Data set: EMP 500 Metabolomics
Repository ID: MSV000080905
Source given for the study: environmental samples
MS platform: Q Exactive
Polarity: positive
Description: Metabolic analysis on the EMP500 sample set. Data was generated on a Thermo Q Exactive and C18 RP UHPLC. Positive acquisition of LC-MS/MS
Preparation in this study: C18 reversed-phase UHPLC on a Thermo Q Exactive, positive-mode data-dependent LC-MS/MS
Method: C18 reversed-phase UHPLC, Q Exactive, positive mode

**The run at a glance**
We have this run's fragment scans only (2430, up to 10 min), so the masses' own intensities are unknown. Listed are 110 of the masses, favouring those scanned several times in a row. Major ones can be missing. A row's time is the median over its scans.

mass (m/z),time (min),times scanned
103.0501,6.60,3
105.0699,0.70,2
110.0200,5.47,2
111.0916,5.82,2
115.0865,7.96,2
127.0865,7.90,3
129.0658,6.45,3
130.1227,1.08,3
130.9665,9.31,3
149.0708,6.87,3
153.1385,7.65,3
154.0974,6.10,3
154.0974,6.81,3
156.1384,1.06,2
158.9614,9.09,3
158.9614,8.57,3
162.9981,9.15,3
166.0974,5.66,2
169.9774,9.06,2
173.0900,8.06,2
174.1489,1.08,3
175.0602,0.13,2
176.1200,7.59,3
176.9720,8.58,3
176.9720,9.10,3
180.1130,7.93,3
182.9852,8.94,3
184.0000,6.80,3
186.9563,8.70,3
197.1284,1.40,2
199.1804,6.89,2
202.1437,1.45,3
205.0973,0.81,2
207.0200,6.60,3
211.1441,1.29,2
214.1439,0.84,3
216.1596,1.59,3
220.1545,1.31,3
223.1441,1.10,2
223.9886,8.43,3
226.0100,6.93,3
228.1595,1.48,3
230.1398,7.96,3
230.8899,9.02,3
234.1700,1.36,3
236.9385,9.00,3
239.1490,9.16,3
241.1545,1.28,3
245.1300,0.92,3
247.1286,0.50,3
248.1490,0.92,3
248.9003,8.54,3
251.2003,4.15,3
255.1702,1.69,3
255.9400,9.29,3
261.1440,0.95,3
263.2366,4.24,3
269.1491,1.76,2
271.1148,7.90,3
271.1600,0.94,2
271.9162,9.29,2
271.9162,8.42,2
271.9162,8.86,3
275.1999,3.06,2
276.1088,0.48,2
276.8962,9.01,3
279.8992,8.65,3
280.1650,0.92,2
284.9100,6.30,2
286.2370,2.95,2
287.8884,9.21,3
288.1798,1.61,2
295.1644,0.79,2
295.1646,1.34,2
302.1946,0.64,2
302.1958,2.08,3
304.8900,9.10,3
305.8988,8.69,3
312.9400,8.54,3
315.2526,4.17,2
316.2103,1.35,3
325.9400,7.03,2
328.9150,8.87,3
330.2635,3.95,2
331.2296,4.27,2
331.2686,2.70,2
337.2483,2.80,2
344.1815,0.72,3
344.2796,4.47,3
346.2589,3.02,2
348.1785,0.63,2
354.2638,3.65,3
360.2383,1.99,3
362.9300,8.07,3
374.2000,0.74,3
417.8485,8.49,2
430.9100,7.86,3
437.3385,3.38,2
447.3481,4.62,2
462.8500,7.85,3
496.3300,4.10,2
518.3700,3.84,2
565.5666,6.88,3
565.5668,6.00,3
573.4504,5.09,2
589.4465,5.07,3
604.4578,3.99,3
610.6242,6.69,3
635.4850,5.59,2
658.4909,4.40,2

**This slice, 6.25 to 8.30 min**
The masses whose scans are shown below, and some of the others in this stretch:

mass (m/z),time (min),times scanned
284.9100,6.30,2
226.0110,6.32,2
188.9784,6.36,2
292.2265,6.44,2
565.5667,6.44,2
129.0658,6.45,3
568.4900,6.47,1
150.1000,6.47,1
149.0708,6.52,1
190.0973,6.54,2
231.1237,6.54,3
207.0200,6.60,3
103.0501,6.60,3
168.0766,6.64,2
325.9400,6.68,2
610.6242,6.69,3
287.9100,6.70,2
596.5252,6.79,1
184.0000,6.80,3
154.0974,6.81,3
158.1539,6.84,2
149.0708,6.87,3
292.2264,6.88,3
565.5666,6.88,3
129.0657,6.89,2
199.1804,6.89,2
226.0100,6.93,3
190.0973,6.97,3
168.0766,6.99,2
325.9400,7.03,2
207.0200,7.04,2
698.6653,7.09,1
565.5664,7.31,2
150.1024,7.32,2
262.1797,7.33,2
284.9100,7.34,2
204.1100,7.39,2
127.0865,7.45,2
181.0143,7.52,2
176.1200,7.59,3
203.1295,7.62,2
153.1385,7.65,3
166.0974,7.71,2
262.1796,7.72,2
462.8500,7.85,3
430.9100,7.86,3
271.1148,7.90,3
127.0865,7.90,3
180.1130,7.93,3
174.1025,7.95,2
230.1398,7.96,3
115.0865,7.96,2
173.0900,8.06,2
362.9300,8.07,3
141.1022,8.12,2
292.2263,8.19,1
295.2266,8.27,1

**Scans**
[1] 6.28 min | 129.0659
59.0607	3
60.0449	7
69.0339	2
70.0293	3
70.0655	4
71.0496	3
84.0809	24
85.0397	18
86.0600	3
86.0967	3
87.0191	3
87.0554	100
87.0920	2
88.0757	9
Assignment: Composition C5H9N2O2+; not identified further. (p = 1.00).
Assigned peaks: 87.0554 = C3H7N2O+ (loss of C2H2O) | 85.0397 = C3H5N2O+ (loss of C2H4O) | 60.0449 = C2H6NO+ (loss of C3H3NO)

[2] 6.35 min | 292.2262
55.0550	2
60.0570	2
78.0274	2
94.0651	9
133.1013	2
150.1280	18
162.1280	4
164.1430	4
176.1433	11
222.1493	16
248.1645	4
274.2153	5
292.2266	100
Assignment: Composition C18H30NO2+; not identified further. (p = 0.99).
Assigned peaks: 292.2266 = precursor | 274.2153 = C18H28NO+ (loss of H2O) | 248.1645 = C15H22NO2+ (loss of C3H8) | 222.1493 = C13H20NO2+ (loss of C5H10) | 176.1433 = C12H18N+ | 164.1430 = C11H18N+ | 162.1280 = C11H16N+ | 150.1280 = C10H16N+ | 133.1013 = C10H13+ | 94.0651 = C6H8N+ | 55.0550 = C4H7+

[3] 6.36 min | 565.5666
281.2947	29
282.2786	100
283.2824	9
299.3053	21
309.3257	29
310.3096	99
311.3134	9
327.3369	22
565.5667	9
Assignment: Composition C36H73N2O2+; not identified further. (p = 1.00). Likely class: Fatty Acyls.
Assigned peaks: 565.5667 = precursor | 327.3369 = C20H43N2O+ | 310.3096 = C20H40NO+ | 309.3257 = C20H41N2+ | 299.3053 = C18H39N2O+ | 282.2786 = C18H36NO+ | 281.2947 = C18H37N2+

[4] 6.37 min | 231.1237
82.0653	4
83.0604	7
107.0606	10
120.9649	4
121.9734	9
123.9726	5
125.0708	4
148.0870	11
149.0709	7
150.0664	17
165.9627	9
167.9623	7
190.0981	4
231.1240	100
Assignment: Likely formula C12H14N4O ([M+H]+, ion C12H15N4O+). (p = 0.94).
Assigned peaks: 231.1240 = precursor | 190.0981 = C10H12N3O+ (loss of C2H3N) | 150.0664 = C7H8N3O+ (loss of C5H7N) | 149.0709 = C8H9N2O+ (loss of C4H6N2) | 148.0870 = C8H10N3+ (loss of C4H5NO) | 125.0708 = C6H9N2O+ | 107.0606 = C6H7N2+ | 83.0604 = C4H7N2+ | 82.0653 = C5H8N+
Chance of each structure for C12H14N4O [M+H]+: 0.06 Cc1cc(-n2c(C)nc(C)cc2=O)nc(C)n1 (in silico) | 0.04 Cc1cc(N2N=C(C3CC3)CC2=O)nc(C)n1 | 0.90 not listed

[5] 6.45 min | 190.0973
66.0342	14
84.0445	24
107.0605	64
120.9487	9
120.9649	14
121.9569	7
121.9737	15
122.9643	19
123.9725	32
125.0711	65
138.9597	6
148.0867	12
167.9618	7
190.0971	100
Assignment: Likely formula C10H11N3O ([M+H]+, ion C10H12N3O+). (p = 0.92).
Assigned peaks: 190.0971 = precursor | 148.0867 = C8H10N3+ (loss of C2H2O) | 125.0711 = C6H9N2O+ (loss of C4H3N) | 107.0605 = C6H7N2+ (loss of C4H5NO) | 84.0445 = C4H6NO+ | 66.0342 = C4H4N+
Chance of each structure for C10H11N3O [M+H]+: 0.20 Cc1cc(C)n2c(=O)cc(C)nc2n1 (in silico) | 0.80 not listed

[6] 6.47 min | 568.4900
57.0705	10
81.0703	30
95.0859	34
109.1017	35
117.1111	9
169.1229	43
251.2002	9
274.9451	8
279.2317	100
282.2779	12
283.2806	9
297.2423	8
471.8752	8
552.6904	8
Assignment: Low-mass fragments fit 169.1229 C10H17O2+, 109.1017 C8H13+, 95.0859 C7H11+, 81.0703 C6H9+, 57.0705 C4H9+. Ranked ion formulas (unconfirmed): C34H66NO5+, score 0.29.

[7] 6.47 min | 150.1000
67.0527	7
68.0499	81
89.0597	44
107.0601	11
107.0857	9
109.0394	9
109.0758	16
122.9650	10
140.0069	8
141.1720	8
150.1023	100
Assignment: Composition C6H13N3Na+; not identified further. This ion alone may not settle the call. (p = 0.96).
Assigned peaks: 109.0758 = C6H9N2+ | 68.0499 = C4H6N+ (loss of C2H7N2Na)

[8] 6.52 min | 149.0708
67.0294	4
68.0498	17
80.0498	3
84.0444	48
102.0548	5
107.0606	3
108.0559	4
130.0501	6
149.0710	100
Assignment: Composition C8H9N2O+; not identified further. (p = 0.96).
Assigned peaks: 149.0710 = precursor | 107.0606 = C6H7N2+ (loss of C2H2O) | 84.0444 = C4H6NO+ (loss of C4H3N) | 80.0498 = C5H6N+ (loss of C3H3NO) | 68.0498 = C4H6N+ (loss of C4H3NO) | 67.0294 = C3H3N2+ (loss of C5H6O)

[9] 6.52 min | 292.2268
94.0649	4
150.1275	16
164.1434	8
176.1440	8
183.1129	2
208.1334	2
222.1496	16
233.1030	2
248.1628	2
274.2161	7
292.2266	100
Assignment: Composition C18H30NO2+; not identified further. (p = 0.99).
Assigned peaks: 292.2266 = precursor | 274.2161 = C18H28NO+ (loss of H2O) | 222.1496 = C13H20NO2+ (loss of C5H10) | 208.1334 = C12H18NO2+ (loss of C6H12) | 176.1440 = C12H18N+ | 164.1434 = C11H18N+ | 150.1275 = C10H16N+ | 94.0649 = C6H8N+

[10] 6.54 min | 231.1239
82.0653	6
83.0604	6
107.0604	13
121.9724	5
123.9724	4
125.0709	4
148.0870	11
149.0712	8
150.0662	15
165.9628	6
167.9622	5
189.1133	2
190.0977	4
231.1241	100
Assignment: Likely formula C12H14N4O ([M+H]+, ion C12H15N4O+). (p = 0.95).
Assigned peaks: 231.1241 = precursor | 190.0977 = C10H12N3O+ (loss of C2H3N) | 189.1133 = C10H13N4+ (loss of C2H2O) | 150.0662 = C7H8N3O+ (loss of C5H7N) | 149.0712 = C8H9N2O+ (loss of C4H6N2) | 148.0870 = C8H10N3+ (loss of C4H5NO) | 125.0709 = C6H9N2O+ | 107.0604 = C6H7N2+ | 83.0604 = C4H7N2+ | 82.0653 = C5H8N+
Chance of each structure for C12H14N4O [M+H]+: 0.06 Cc1cc(-n2c(C)nc(C)cc2=O)nc(C)n1 (in silico) | 0.04 Cc1cc(N2N=C(C3CC3)CC2=O)nc(C)n1 | 0.90 not listed

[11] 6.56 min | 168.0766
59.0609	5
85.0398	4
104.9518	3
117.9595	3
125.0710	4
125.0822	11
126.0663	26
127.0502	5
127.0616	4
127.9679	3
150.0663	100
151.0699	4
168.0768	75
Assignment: Likely formula C7H9N3O2 ([M+H]+, ion C7H10N3O2+). (p = 0.96).
Assigned peaks: 168.0768 = precursor | 150.0663 = C7H8N3O+ (loss of H2O) | 127.0502 = C5H7N2O2+ (loss of C2H3N) | 126.0663 = C5H8N3O+ (loss of C2H2O) | 125.0710 = C6H9N2O+ (loss of HNCO) | 59.0609 = C2H7N2+
Chance of each structure for C7H9N3O2 [M+H]+: 0.06 N-(6-methoxypyrimidin-4-yl)acetamide, COc1cc(NC(C)=O)ncn1 | 0.04 CC(=O)c1c(N)nc(C)[nH]c1=O (in silico) | 0.03 N-(2-methyl-6-oxo-1H-pyrimidin-4-yl)acetamide, CC(=O)Nc1cc(=O)[nH]c(C)n1 (in silico) | 0.87 not listed

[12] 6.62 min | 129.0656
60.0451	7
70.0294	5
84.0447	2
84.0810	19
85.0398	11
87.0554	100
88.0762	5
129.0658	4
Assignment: Composition C5H9N2O2+; not identified further. (p = 1.00).
Assigned peaks: 129.0658 = precursor | 87.0554 = C3H7N2O+ (loss of C2H2O) | 85.0398 = C3H5N2O+ (loss of C2H4O) | 70.0294 = C3H4NO+ (loss of C2H5NO) | 60.0451 = C2H6NO+ (loss of C3H3NO)

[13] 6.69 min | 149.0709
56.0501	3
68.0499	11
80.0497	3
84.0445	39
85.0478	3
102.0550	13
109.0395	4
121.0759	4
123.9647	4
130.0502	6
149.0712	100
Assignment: Composition C8H9N2O+; not identified further. (p = 0.96).
Assigned peaks: 149.0712 = precursor | 121.0759 = C7H9N2+ (loss of CO) | 109.0395 = C5H5N2O+ (loss of C3H4) | 84.0445 = C4H6NO+ (loss of C4H3N) | 80.0497 = C5H6N+ (loss of C3H3NO) | 68.0499 = C4H6N+ (loss of C4H3NO) | 56.0501 = C3H6N+ (loss of C5H3NO)

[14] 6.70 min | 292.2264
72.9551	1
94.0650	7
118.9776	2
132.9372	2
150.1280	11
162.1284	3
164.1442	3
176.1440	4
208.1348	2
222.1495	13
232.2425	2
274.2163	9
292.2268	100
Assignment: Composition C18H30NO2+; not identified further. (p = 0.99).
Assigned peaks: 292.2268 = precursor | 274.2163 = C18H28NO+ (loss of H2O) | 222.1495 = C13H20NO2+ (loss of C5H10) | 176.1440 = C12H18N+ | 164.1442 = C11H18N+ | 162.1284 = C11H16N+ | 150.1280 = C10H16N+ | 94.0650 = C6H8N+

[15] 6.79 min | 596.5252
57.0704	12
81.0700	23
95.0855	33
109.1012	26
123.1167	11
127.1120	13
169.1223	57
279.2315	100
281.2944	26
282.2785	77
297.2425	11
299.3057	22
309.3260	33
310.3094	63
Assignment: Ion formula probably C36H70NO5+. (p = 0.61).
Assigned peaks: 310.3094 = C20H40NO+ | 297.2425 = C18H33O3+ | 282.2785 = C18H36NO+ | 279.2315 = C18H31O2+ | 169.1223 = C10H17O2+ | 127.1120 = C8H15O+ | 123.1167 = C9H15+ | 109.1012 = C8H13+ | 95.0855 = C7H11+ | 81.0700 = C6H9+ | 57.0704 = C4H9+

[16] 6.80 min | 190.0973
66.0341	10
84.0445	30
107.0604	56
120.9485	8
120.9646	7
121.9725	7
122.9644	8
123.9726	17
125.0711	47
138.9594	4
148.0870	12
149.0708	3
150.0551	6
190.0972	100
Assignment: Likely formula C10H11N3O ([M+H]+, ion C10H12N3O+). (p = 0.92).
Assigned peaks: 190.0972 = precursor | 149.0708 = C8H9N2O+ (loss of C2H3N) | 148.0870 = C8H10N3+ (loss of C2H2O) | 125.0711 = C6H9N2O+ (loss of C4H3N) | 107.0604 = C6H7N2+ (loss of C4H5NO) | 84.0445 = C4H6NO+ | 66.0341 = C4H4N+
Chance of each structure for C10H11N3O [M+H]+: 0.20 Cc1cc(C)n2c(=O)cc(C)nc2n1 (in silico) | 0.80 not listed

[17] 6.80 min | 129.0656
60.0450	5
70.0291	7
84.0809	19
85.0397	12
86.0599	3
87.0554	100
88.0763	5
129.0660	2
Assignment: Composition C5H9N2O2+; not identified further. (p = 1.00).
Assigned peaks: 129.0660 = precursor | 87.0554 = C3H7N2O+ (loss of C2H2O) | 85.0397 = C3H5N2O+ (loss of C2H4O) | 70.0291 = C3H4NO+ (loss of C2H5NO) | 60.0450 = C2H6NO+ (loss of C3H3NO)

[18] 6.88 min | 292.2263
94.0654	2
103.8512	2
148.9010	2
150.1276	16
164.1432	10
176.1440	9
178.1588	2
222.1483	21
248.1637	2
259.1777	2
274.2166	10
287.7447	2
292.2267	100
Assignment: Composition C18H30NO2+; not identified further. (p = 0.99).
Assigned peaks: 292.2267 = precursor | 274.2166 = C18H28NO+ (loss of H2O) | 248.1637 = C15H22NO2+ (loss of C3H8) | 222.1483 = C13H20NO2+ (loss of C5H10) | 178.1588 = C12H20N+ | 176.1440 = C12H18N+ | 164.1432 = C11H18N+ | 150.1276 = C10H16N+ | 94.0654 = C6H8N+

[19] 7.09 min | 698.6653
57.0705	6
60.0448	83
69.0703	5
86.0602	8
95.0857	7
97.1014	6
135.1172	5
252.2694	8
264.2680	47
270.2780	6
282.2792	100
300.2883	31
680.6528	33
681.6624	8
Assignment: Likely formula C43H87NO5 ([M+H]+, ion C43H88NO5+). (p = 0.97). Likely class: Sphingolipids.
Assigned peaks: 680.6528 = C43H86NO4+ (loss of H2O) | 300.2883 = C18H38NO2+ | 282.2792 = C18H36NO+ | 270.2780 = C17H36NO+ | 264.2680 = C18H34N+ | 252.2694 = C17H34N+ | 135.1172 = C10H15+ | 97.1014 = C7H13+ | 95.0857 = C7H11+ | 86.0602 = C4H8NO+ | 69.0703 = C5H9+ | 60.0448 = C2H6NO+ | 57.0705 = C4H9+

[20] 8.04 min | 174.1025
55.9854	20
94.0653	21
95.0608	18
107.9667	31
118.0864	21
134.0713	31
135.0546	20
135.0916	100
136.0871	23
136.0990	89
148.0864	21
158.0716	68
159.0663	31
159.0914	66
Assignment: Ion formula probably C10H12N3+. (p = 0.51).
Assigned peaks: 158.0716 = C9H8N3+ (loss of CH4) | 148.0864 = C8H10N3+ (loss of C2H2) | 136.0871 = C7H10N3+ (loss of C3H2) | 135.0916 = C8H11N2+ (loss of C2HN) | 134.0713 = C7H8N3+ (loss of C3H4) | 95.0608 = C5H7N2+ (loss of C5H5N) | 94.0653 = C6H8N+ (loss of C4H4N2)

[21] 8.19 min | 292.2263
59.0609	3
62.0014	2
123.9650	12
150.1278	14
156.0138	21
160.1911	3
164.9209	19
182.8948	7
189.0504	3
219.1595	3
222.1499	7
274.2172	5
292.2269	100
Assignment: Ion formula probably C18H30NO2+.

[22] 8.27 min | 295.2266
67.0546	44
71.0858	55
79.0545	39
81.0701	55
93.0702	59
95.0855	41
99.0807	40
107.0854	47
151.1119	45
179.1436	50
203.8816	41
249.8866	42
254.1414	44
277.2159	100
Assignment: A weak lead: FA 18:3;O, C18H30O3, [M+H]+. (p = 0.53).
Assigned peaks: 277.2159 = C18H29O2+ (loss of H2O) | 179.1436 = C12H19O+ | 151.1119 = C10H15O+ | 107.0854 = C8H11+ | 99.0807 = C6H11O+ | 95.0855 = C7H11+ | 93.0702 = C7H9+ | 81.0701 = C6H9+ | 79.0545 = C6H7+ | 71.0858 = C5H11+ | 67.0546 = C5H7+

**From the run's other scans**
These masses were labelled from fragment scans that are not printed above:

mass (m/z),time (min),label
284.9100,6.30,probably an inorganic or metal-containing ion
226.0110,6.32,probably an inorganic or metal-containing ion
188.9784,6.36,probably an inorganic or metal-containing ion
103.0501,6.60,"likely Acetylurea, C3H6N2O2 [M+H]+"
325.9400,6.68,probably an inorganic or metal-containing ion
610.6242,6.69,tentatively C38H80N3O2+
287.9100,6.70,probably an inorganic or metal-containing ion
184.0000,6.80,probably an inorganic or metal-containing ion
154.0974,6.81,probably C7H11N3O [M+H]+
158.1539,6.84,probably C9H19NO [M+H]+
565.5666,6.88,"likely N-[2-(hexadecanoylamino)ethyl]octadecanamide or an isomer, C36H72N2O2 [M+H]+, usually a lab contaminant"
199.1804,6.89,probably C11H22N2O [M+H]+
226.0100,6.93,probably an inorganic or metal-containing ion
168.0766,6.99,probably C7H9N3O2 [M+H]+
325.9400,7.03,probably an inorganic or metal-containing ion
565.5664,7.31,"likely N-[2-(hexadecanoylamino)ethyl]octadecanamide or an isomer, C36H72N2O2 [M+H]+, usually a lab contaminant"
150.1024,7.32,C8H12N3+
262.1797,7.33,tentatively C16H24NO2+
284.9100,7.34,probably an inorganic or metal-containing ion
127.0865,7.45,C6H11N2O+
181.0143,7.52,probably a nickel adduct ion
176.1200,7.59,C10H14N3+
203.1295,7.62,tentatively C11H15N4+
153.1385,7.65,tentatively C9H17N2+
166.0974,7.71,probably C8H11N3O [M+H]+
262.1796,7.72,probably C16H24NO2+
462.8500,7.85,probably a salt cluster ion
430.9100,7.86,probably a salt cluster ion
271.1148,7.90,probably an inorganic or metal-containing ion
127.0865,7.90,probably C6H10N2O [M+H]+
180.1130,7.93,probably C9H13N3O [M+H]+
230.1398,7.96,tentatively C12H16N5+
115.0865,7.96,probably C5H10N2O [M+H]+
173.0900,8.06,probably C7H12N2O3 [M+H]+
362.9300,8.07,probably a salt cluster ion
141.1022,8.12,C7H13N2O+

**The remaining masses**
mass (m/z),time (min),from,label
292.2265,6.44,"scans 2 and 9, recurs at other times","C18H30NO2+ (perhaps background, or a peak's tail)"
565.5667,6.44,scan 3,C36H73N2O2+
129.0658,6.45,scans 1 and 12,C5H9N2O2+
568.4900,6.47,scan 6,unassigned
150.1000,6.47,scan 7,probably C6H13N3Na+
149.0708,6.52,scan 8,C8H9N2O+
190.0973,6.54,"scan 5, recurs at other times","probably C10H11N3O [M+H]+ (perhaps background, or a peak's tail)"
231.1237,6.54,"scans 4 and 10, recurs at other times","probably C12H14N4O [M+H]+ (perhaps background, or a peak's tail)"
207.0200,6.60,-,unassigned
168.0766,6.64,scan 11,probably C7H9N3O2 [M+H]+
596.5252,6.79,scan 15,tentatively C36H70NO5+
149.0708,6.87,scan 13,C8H9N2O+
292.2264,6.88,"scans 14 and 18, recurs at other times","C18H30NO2+ (perhaps background, or a peak's tail)"
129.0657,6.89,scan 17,C5H9N2O2+
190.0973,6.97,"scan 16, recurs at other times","probably C10H11N3O [M+H]+ (perhaps background, or a peak's tail)"
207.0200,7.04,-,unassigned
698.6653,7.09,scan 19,probably C43H87NO5 [M+H]+
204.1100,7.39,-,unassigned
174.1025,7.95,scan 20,tentatively C10H12N3+
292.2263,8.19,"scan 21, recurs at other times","tentatively C18H30NO2+ (perhaps background, or a peak's tail)"
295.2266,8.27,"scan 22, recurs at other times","tentatively FA 18:3;O, C18H30O3 [M+H]+ (perhaps background, or a peak's tail)"